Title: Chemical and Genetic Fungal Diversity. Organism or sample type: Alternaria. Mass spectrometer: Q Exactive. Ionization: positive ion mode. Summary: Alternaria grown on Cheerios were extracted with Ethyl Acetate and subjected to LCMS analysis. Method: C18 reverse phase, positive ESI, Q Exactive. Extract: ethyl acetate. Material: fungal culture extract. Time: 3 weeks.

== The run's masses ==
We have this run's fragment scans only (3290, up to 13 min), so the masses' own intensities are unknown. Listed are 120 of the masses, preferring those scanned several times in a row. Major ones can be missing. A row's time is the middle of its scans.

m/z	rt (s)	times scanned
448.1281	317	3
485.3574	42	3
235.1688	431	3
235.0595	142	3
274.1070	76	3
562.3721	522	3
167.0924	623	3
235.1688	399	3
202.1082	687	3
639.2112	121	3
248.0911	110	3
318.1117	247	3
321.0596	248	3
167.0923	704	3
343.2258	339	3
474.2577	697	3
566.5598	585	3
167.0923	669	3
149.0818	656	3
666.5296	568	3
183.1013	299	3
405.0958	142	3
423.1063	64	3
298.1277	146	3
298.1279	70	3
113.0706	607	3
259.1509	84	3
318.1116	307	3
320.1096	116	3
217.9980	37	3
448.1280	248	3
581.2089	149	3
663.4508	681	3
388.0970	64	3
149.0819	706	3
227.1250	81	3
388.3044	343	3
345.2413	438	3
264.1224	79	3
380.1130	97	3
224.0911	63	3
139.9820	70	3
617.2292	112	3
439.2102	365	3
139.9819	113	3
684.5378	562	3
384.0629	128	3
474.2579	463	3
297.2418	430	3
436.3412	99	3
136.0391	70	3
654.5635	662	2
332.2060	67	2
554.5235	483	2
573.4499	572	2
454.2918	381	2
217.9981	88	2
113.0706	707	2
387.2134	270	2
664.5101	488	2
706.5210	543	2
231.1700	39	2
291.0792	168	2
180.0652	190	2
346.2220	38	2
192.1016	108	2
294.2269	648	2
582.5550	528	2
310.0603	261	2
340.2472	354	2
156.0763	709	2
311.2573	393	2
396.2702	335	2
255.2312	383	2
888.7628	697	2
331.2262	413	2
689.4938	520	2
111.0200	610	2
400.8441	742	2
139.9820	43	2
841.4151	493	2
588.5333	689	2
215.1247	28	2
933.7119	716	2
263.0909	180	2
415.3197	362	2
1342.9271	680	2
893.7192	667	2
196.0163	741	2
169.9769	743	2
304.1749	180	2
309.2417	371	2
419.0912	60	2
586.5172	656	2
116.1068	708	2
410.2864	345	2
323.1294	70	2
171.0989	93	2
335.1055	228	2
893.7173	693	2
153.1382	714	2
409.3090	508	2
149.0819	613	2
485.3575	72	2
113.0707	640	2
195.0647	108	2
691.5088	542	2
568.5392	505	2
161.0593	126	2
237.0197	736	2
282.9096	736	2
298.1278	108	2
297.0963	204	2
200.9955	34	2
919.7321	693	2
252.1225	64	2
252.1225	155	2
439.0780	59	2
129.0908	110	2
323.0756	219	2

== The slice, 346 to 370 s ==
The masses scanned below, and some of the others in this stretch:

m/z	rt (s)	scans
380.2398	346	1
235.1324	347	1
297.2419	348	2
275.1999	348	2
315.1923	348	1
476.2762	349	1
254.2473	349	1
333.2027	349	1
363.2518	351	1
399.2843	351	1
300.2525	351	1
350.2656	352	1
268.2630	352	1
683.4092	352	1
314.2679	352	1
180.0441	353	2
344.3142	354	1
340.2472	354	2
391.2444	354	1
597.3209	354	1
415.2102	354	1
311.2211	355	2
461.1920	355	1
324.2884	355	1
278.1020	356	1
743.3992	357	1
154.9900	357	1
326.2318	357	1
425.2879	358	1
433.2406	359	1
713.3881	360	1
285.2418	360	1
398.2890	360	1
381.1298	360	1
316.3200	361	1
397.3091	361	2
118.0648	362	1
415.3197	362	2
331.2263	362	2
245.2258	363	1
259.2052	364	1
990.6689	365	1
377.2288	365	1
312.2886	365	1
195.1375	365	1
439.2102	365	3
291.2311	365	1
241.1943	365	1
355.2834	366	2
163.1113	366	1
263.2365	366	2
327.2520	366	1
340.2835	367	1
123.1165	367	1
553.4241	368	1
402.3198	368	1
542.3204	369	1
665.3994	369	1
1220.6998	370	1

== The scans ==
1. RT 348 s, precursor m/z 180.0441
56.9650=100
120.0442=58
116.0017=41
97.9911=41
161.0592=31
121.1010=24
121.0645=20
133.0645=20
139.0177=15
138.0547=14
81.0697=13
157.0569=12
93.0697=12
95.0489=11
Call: Reads as calcium adduct ion (CaC6H10N3O+). This scan alone may not settle the call. (p = 0.92)

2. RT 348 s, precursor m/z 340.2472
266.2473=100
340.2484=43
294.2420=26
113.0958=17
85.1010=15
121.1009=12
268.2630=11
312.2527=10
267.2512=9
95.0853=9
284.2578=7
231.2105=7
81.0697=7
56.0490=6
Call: Composition C19H34NO4+; not identified further. (p = 0.98).
Annotated peaks: 56.0490 C3H6N+ | 81.0697 C6H9+ | 85.1010 C6H13+ | 95.0853 C7H11+ | 113.0958 C7H13O+ | 231.2105 C17H27+ | 266.2473 C17H32NO+ (loss of C2H2O3) | 268.2630 C17H34NO+ (loss of C2O3) | 284.2578 C17H34NO2+ (loss of C2O2) | 294.2420 C18H32NO2+ (loss of CH2O2) | 312.2527 C18H34NO3+ (loss of CO) | 340.2484 C19H34NO4+ precursor

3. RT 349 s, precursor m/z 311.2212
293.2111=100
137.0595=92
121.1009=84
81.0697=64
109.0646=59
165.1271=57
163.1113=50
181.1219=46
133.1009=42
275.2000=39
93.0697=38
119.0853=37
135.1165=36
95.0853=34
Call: Composition C18H31O4+; not identified further. (p = 1.00).
Annotated peaks: 81.0697 C6H9+ | 93.0697 C7H9+ | 95.0853 C7H11+ | 109.0646 C7H9O+ | 119.0853 C9H11+ | 133.1009 C10H13+ | 135.1165 C10H15+ | 137.0595 C8H9O2+ | 163.1113 C11H15O+ | 165.1271 C11H17O+ | 181.1219 C11H17O2+ | 275.2000 C18H27O2+ (loss of 2 H2O) | 293.2111 C18H29O3+ (loss of H2O)

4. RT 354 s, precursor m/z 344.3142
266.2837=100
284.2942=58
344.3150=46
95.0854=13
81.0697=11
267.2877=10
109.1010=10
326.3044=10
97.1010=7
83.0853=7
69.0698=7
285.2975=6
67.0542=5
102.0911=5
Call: Probably Cer 20:0;O2, C20H41NO3, as [M+H]+. (p = 0.82).
Annotated peaks: 67.0542 C5H7+ | 69.0698 C5H9+ | 81.0697 C6H9+ | 83.0853 C6H11+ | 95.0854 C7H11+ | 97.1010 C7H13+ | 102.0911 C5H12NO+ | 109.1010 C8H13+ | 266.2837 C18H36N+ (loss of C2H6O3) | 284.2942 C18H38NO+ (loss of C2H4O2) | 326.3044 C20H40NO2+ (loss of H2O) | 344.3150 C20H42NO3+ precursor

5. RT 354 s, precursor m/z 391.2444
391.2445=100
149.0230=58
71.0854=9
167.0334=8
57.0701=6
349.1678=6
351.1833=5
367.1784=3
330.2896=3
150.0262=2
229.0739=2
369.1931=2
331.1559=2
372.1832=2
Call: Likely formula C21H36O5 ([M+Na]+, ion C21H36NaO5+). This scan alone may not settle the call. (p = 0.76).
Annotated peaks: 57.0701 C4H9+ | 71.0854 C5H11+ | 149.0230 C8H5O3+ | 167.0334 C8H7O4+ | 391.2445 C21H36NaO5+ precursor

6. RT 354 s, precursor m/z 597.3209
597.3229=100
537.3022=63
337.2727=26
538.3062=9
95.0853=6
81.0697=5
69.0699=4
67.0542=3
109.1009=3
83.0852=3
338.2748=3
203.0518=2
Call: Likely formula C29H50O11 ([M+Na]+, ion C29H50NaO11+). (p = 0.95).
Annotated peaks: 67.0542 C5H7+ | 69.0699 C5H9+ | 81.0697 C6H9+ | 83.0852 C6H11+ | 95.0853 C7H11+ | 109.1009 C8H13+ | 337.2727 C21H37O3+ | 537.3022 C27H46NaO9+ (loss of C2H4O2) | 597.3229 C29H50NaO11+ precursor

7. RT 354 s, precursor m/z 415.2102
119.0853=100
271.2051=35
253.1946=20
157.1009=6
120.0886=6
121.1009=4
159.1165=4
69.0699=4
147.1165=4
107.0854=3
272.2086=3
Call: Best ion formula, uncertain: C24H31O6+. (p = 0.81).
Annotated peaks: 69.0699 C5H9+ | 119.0853 C9H11+ | 157.1009 C12H13+ | 159.1165 C12H15+ | 253.1946 C19H25+ | 271.2051 C19H27O+

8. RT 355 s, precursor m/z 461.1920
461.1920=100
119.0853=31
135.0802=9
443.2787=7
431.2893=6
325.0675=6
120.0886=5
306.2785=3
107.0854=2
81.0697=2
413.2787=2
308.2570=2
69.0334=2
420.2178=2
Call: Likely formula C26H30O6 ([M+Na]+, ion C26H30NaO6+). This scan alone may not settle the call. (p = 0.72).
Annotated peaks: 69.0334 C4H5O+ | 81.0697 C6H9+ | 107.0854 C8H11+ | 119.0853 C9H11+ | 135.0802 C9H11O+ | 325.0675 C16H14NaO6+ | 461.1920 C26H30NaO6+ precursor

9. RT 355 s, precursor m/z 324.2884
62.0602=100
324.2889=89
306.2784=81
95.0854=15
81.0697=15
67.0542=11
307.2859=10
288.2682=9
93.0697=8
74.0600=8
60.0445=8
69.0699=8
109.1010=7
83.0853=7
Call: [M+H]+ of NAE 18:2, C20H37NO2 (rule-based lipid annotation).
Annotated peaks: 60.0445 C2H6NO+ | 62.0602 C2H8NO+ | 67.0542 C5H7+ | 69.0699 C5H9+ | 74.0600 C3H8NO+ | 81.0697 C6H9+ | 83.0853 C6H11+ | 93.0697 C7H9+ | 95.0854 C7H11+ | 109.1010 C8H13+ | 288.2682 C20H34N+ (loss of 2 H2O) | 306.2784 C20H36NO+ (loss of H2O) | 324.2889 C20H38NO2+ precursor

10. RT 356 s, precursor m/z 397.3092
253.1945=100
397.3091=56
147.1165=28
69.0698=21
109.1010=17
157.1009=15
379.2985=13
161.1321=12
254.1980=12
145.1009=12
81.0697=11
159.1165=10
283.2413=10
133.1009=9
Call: Composition C27H41O2+; not identified further. (p = 1.00).
Annotated peaks: 69.0698 C5H9+ | 81.0697 C6H9+ | 109.1010 C8H13+ | 133.1009 C10H13+ | 145.1009 C11H13+ | 147.1165 C11H15+ | 157.1009 C12H13+ | 159.1165 C12H15+ | 161.1321 C12H17+ | 253.1945 C19H25+ | 283.2413 C21H31+ | 379.2985 C27H39O+ (loss of H2O) | 397.3091 C27H41O2+ precursor

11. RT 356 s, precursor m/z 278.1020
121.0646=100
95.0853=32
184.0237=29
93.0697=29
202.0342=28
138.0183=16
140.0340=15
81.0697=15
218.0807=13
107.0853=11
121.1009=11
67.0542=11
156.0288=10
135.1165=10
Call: Likely MCA17-1, CC=CC=CC=CC(O)=C1C(=O)NC(CC(=O)O)C1=O (C14H15NO5, [M+H]+). (p = 0.73).
Annotated peaks: 67.0542 C5H7+ from *C=CC=CC | 81.0697 C6H9+ | 93.0697 C7H9+ from *C=CC=CC=CC | 95.0853 C7H11+ from *C=CC=CC=CC | 107.0853 C8H11+ | 121.0646 C8H9O+ | 138.0183 C6H4NO3+ | 140.0340 C6H6NO3+ | 156.0288 C6H6NO4+ | 184.0237 C7H6NO5+ from *C(O)=C1C(=O)NC(CC(=O)O)C1=O | 218.0807 C12H12NO3+ from *C1NC(=O)C(=C(O)C=CC=CC=CC)C1=O
Ranked candidates for C14H15NO5 [M+H]+: MCA17-1, CC=CC=CC=CC(O)=C1C(=O)NC(CC(=O)O)C1=O, p=0.73 | something else, p=0.27

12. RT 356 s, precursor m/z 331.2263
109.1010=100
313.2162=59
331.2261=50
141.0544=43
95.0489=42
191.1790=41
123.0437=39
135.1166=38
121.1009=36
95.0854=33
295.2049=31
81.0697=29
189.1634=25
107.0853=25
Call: Likely formula C21H30O3 ([M+H]+, ion C21H31O3+). (p = 0.89). Likely class: Prenol lipids.
Annotated peaks: 81.0697 C6H9+ | 95.0489 C6H7O+ | 95.0854 C7H11+ | 107.0853 C8H11+ | 109.1010 C8H13+ | 123.0437 C7H7O2+ | 135.1166 C10H15+ | 141.0544 C7H9O3+ | 189.1634 C14H21+ | 191.1790 C14H23+ | 295.2049 C21H27O+ (loss of 2 H2O) | 313.2162 C21H29O2+ (loss of H2O) | 331.2261 C21H31O3+ precursor

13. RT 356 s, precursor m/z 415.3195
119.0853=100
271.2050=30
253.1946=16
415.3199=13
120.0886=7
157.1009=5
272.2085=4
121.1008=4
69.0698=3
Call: [M+H]+ of C27H42O3; best candidate, uncertain: diosgenin, CC1CCC2(OC1)OC1CC3C4CC=C5CC(O)CCC5(C)C4CCC3(C)C1C2C. (p = 0.62). Likely class: Prenol lipids.
Annotated peaks: 119.0853 C9H11+ | 157.1009 C12H13+ | 253.1946 C19H25+ | 271.2050 C19H27O+ | 415.3199 C27H43O3+ precursor
Ranked candidates for C27H42O3 [M+H]+: diosgenin, CC1CCC2(OC1)OC1CC3C4CC=C5CC(O)CCC5(C)C4CCC3(C)C1C2C, p=0.62 | CC1CCC2(OC1)OC1CC3C4CC(O)C5CC=CCC5(C)C4CCC3(C)C1C2C, p=0.09 | CC1CCC2(OC1)OC1CC3C4CC=C5CC(O)CCC5(C)C4CCC3C1(C)C2C, p=0.06 | CC1CCC2(OC1)OC1C(O)C3C4CCC5CC=CCC5(C)C4CCC3(C)C1C2C, p=0.04 | something else, p=0.19

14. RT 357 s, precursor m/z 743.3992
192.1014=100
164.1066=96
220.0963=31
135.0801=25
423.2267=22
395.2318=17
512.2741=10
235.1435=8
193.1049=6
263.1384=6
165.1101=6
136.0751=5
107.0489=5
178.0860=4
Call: Best ion formula, uncertain: C42H55N4O8+. (p = 0.78).
Annotated peaks: 107.0489 C7H7O+ | 135.0801 C9H11O+ | 136.0751 C8H10NO+ | 164.1066 C10H14NO+ | 178.0860 C10H12NO2+ | 192.1014 C11H14NO2+ | 220.0963 C12H14NO3+ | 235.1435 C13H19N2O2+ | 263.1384 C14H19N2O3+ | 395.2318 C24H31N2O3+ | 423.2267 C25H31N2O4+ | 512.2741 C28H38N3O6+

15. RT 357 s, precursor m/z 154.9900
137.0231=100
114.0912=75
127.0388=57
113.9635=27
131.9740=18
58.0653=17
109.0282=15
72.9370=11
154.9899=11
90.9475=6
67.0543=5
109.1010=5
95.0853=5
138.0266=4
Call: Reads as iron adduct ion (FeC4H7N2O+). This scan alone may not settle the call. (p = 0.91)

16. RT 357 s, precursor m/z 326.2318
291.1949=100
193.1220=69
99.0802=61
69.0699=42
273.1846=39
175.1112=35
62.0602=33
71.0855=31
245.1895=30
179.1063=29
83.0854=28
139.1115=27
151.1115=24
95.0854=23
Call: Composition C18H32NO4+; not identified further. (p = 1.00).
Annotated peaks: 69.0699 C5H9+ | 71.0855 C5H11+ | 83.0854 C6H11+ | 95.0854 C7H11+ | 99.0802 C6H11O+ | 139.1115 C9H15O+ | 151.1115 C10H15O+ | 175.1112 C12H15O+ | 179.1063 C11H15O2+ | 193.1220 C12H17O2+ | 245.1895 C17H25O+ | 273.1846 C18H25O2+ (loss of 2 H2O + NH3) | 291.1949 C18H27O3+ (loss of H2O + NH3)

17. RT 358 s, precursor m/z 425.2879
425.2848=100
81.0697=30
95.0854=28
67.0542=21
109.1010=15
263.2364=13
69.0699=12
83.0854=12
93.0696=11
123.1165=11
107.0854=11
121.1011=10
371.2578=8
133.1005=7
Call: Neutral losses: C6H10O5 to 263.2364. Formula candidates: C24H41O6+ 0.68. Assuming C24H41O6+: fragment formulas: 371.2578 C24H35O3+, 263.2364 C18H31O+, 133.1005 C10H13+, 123.1165 C9H15+, 109.1010 C8H13+, 107.0854 C8H11+, 95.0854 C7H11+, 93.0696 C7H9+, 83.0854 C6H11+, 81.0697 C6H9+, 69.0699 C5H9+, 67.0542 C5H7+. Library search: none.

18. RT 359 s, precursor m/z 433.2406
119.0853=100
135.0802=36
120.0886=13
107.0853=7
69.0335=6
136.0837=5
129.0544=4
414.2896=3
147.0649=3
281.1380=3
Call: Composition C24H34NO6+; not identified further. The selected precursor is its M+1 isotope peak. (p = 0.96)

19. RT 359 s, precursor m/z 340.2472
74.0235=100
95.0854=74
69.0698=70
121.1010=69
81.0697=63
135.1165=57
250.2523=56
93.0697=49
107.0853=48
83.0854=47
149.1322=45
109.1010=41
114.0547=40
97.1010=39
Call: Composition C19H34NO4+; not identified further. (p = 0.98).
Annotated peaks: 69.0698 C5H9+ | 74.0235 C2H4NO2+ | 81.0697 C6H9+ | 83.0854 C6H11+ | 93.0697 C7H9+ | 95.0854 C7H11+ | 97.1010 C7H13+ | 107.0853 C8H11+ | 109.1010 C8H13+ | 114.0547 C5H8NO2+ | 135.1165 C10H15+ | 149.1322 C11H17+ | 250.2523 C17H32N+ (loss of C2H2O4)

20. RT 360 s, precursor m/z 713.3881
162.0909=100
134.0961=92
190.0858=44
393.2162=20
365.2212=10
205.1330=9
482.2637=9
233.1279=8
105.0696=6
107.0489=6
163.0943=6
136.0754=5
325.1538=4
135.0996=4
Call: Best ion formula, uncertain: C41H53N4O7+. (p = 0.56).
Annotated peaks: 105.0696 C8H9+ | 107.0489 C7H7O+ | 134.0961 C9H12N+ | 136.0754 C8H10NO+ | 162.0909 C10H12NO+ | 190.0858 C11H12NO2+ | 205.1330 C12H17N2O+ | 233.1279 C13H17N2O2+ | 325.1538 C19H21N2O3+ | 365.2212 C23H29N2O2+ | 393.2162 C24H29N2O3+ | 482.2637 C27H36N3O5+

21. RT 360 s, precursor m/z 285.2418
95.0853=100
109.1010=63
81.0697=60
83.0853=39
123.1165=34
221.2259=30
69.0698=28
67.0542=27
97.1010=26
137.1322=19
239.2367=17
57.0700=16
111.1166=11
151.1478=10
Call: Composition C17H33O3+; not identified further. (p = 0.99).
Annotated peaks: 57.0700 C4H9+ | 67.0542 C5H7+ | 69.0698 C5H9+ | 81.0697 C6H9+ | 83.0853 C6H11+ | 95.0853 C7H11+ | 97.1010 C7H13+ | 109.1010 C8H13+ | 111.1166 C8H15+ | 123.1165 C9H15+ | 137.1322 C10H17+ | 151.1478 C11H19+ | 221.2259 C16H29+ (loss of CH2O2 + H2O) | 239.2367 C16H31O+ (loss of CH2O2)

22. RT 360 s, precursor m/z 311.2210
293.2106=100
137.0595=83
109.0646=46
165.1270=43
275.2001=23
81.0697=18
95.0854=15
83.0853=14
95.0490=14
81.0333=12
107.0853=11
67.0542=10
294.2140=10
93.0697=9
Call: Composition C18H31O4+; not identified further. (p = 1.00).
Annotated peaks: 67.0542 C5H7+ | 81.0333 C5H5O+ | 81.0697 C6H9+ | 83.0853 C6H11+ | 93.0697 C7H9+ | 95.0490 C6H7O+ | 95.0854 C7H11+ | 107.0853 C8H11+ | 109.0646 C7H9O+ | 137.0595 C8H9O2+ | 165.1270 C11H17O+ | 275.2001 C18H27O2+ (loss of 2 H2O) | 293.2106 C18H29O3+ (loss of H2O)

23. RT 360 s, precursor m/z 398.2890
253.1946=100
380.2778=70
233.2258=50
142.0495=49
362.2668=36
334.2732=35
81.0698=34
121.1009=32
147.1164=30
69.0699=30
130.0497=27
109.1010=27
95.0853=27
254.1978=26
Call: Likely formula C22H39NO5 ([M+H]+, ion C22H40NO5+). (p = 0.84).
Annotated peaks: 69.0699 C5H9+ | 81.0698 C6H9+ | 95.0853 C7H11+ | 109.1010 C8H13+ | 130.0497 C5H8NO3+ | 142.0495 C6H8NO3+ | 147.1164 C11H15+ | 233.2258 C17H29+ | 253.1946 C19H25+ | 334.2732 C21H36NO2+ (loss of CH2O2 + H2O) | 380.2778 C22H38NO4+ (loss of H2O)

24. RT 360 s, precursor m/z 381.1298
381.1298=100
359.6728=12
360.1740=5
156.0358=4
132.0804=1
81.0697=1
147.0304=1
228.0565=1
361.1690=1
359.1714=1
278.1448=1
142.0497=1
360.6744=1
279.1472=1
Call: Best ion formula, uncertain: C20H22NaO6+. This scan alone may not settle the call.

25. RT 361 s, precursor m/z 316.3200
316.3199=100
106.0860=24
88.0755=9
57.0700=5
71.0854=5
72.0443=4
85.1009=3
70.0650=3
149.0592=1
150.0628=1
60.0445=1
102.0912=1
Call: Composition C19H42NO2+; not identified further. (p = 1.00).
Annotated peaks: 57.0700 C4H9+ | 71.0854 C5H11+ | 85.1009 C6H13+ | 316.3199 C19H42NO2+ precursor

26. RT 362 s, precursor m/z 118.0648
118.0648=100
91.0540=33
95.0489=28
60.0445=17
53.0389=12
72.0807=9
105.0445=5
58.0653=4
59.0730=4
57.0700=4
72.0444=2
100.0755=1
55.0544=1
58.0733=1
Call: Composition C8H8N+; not identified further. This scan alone may not settle the call.

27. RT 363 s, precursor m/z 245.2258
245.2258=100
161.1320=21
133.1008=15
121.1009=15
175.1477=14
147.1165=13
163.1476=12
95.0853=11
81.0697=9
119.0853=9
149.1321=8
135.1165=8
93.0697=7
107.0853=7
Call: Composition C18H29+; not identified further. (p = 1.00).
Annotated peaks: 81.0697 C6H9+ | 93.0697 C7H9+ | 95.0853 C7H11+ | 107.0853 C8H11+ | 119.0853 C9H11+ | 133.1008 C10H13+ | 135.1165 C10H15+ | 147.1165 C11H15+ (loss of C7H14) | 149.1321 C11H17+ (loss of C7H12) | 161.1320 C12H17+ (loss of C6H12) | 163.1476 C12H19+ (loss of C6H10) | 175.1477 C13H19+ (loss of C5H10) | 245.2258 C18H29+ precursor

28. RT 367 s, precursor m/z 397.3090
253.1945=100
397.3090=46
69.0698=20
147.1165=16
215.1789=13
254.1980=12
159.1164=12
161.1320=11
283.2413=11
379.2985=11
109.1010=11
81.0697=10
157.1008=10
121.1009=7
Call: Comes out with scan 13, and together they fit one molecule, C27H42O3, as [M+H]+ there and [M+H-H2O]+ here. So this ion is probably C27H41O2+.
Annotated peaks: 69.0698 C5H9+ | 81.0697 C6H9+ | 109.1010 C8H13+ | 147.1165 C11H15+ | 157.1008 C12H13+ | 159.1164 C12H15+ | 161.1320 C12H17+ | 215.1789 C16H23+ | 253.1945 C19H25+ | 283.2413 C21H31+ | 379.2985 C27H39O+ (loss of H2O) | 397.3090 C27H41O2+ precursor

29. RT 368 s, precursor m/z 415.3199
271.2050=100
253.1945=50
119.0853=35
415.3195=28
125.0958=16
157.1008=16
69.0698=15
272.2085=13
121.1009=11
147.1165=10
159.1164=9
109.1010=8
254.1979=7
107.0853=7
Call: C27H42O3, [M+H]+: diosgenin or an isomer (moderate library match). CC1CCC2(OC1)OC1CC3C4CC=C5CC(O)CCC5(C)C4CCC3(C)C1C2C. Belongs to Prenol lipids.
Annotated peaks: 107.0853 C8H11+ | 109.1010 C8H13+ | 119.0853 C9H11+ | 125.0958 C8H13O+ | 147.1165 C11H15+ | 157.1008 C12H13+ | 159.1164 C12H15+ | 253.1945 C19H25+ | 271.2050 C19H27O+ | 415.3195 C27H43O3+ precursor

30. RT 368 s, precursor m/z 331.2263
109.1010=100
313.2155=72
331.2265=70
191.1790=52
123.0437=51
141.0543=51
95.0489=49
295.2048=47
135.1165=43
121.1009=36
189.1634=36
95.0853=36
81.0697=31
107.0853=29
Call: Composition C21H31O3+; not identified further. (p = 1.00). Likely class: Prenol lipids.
Annotated peaks: 81.0697 C6H9+ | 95.0489 C6H7O+ | 95.0853 C7H11+ | 107.0853 C8H11+ | 109.1010 C8H13+ | 123.0437 C7H7O2+ | 135.1165 C10H15+ | 141.0543 C7H9O3+ | 189.1634 C14H21+ | 191.1790 C14H23+ | 295.2048 C21H27O+ (loss of 2 H2O) | 313.2155 C21H29O2+ (loss of H2O) | 331.2265 C21H31O3+ precursor

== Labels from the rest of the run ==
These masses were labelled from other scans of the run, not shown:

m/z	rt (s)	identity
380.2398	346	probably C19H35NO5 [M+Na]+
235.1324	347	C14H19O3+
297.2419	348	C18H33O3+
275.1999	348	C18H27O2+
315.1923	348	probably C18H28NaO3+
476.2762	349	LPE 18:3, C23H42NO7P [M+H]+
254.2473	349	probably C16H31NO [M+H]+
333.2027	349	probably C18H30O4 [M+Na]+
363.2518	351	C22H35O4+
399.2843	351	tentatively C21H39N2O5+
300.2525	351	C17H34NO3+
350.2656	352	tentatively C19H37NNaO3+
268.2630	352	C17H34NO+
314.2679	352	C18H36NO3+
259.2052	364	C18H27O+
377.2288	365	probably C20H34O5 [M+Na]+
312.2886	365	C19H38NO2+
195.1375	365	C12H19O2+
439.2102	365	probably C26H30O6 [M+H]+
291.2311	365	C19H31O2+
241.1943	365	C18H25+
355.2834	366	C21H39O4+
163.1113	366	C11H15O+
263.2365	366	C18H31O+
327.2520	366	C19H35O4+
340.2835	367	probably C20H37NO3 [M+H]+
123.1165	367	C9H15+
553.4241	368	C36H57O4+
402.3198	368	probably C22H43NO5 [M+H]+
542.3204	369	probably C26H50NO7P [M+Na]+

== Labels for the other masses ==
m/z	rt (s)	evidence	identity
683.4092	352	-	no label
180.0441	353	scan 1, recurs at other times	probably a calcium adduct ion (perhaps background, or a peak's tail)
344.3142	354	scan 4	likely Cer 20:0;O2, C20H41NO3 [M+H]+
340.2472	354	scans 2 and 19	C19H34NO4+
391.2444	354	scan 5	probably C21H36O5 [M+Na]+
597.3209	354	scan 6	probably C29H50O11 [M+Na]+
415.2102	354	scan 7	tentatively C24H31O6+
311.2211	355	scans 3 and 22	C18H31O4+
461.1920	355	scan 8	probably C26H30O6 [M+Na]+
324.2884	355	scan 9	NAE 18:2, C20H37NO2 [M+H]+
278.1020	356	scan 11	likely MCA17-1, C14H15NO5 [M+H]+
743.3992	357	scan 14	tentatively C42H55N4O8+
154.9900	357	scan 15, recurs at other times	probably an iron adduct ion (perhaps background, or a peak's tail)
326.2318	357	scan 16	C18H32NO4+
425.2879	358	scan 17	no label
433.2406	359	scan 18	perhaps an isotope peak of C24H34NO6+
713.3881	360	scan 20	tentatively C41H53N4O7+
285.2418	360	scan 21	C17H33O3+
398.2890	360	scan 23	probably C22H39NO5 [M+H]+
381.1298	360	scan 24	tentatively C20H22NaO6+
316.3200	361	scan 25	C19H42NO2+
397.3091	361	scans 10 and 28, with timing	probably [M+H-H2O]+ of the molecule that gives 415.3197 (tentatively diosgenin)
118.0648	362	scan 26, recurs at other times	probably C8H8N+ (perhaps background, or a peak's tail)
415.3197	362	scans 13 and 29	tentatively diosgenin, C27H42O3 [M+H]+
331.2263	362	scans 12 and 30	probably C21H30O3 [M+H]+
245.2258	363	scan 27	C18H29+
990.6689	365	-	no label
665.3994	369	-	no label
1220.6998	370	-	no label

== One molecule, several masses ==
- At 362 s, 2 masses probably come from one molecule, tentatively diosgenin (C27H42O3): 415.3197 [M+H]+ and 397.3091 [M+H-H2O]+.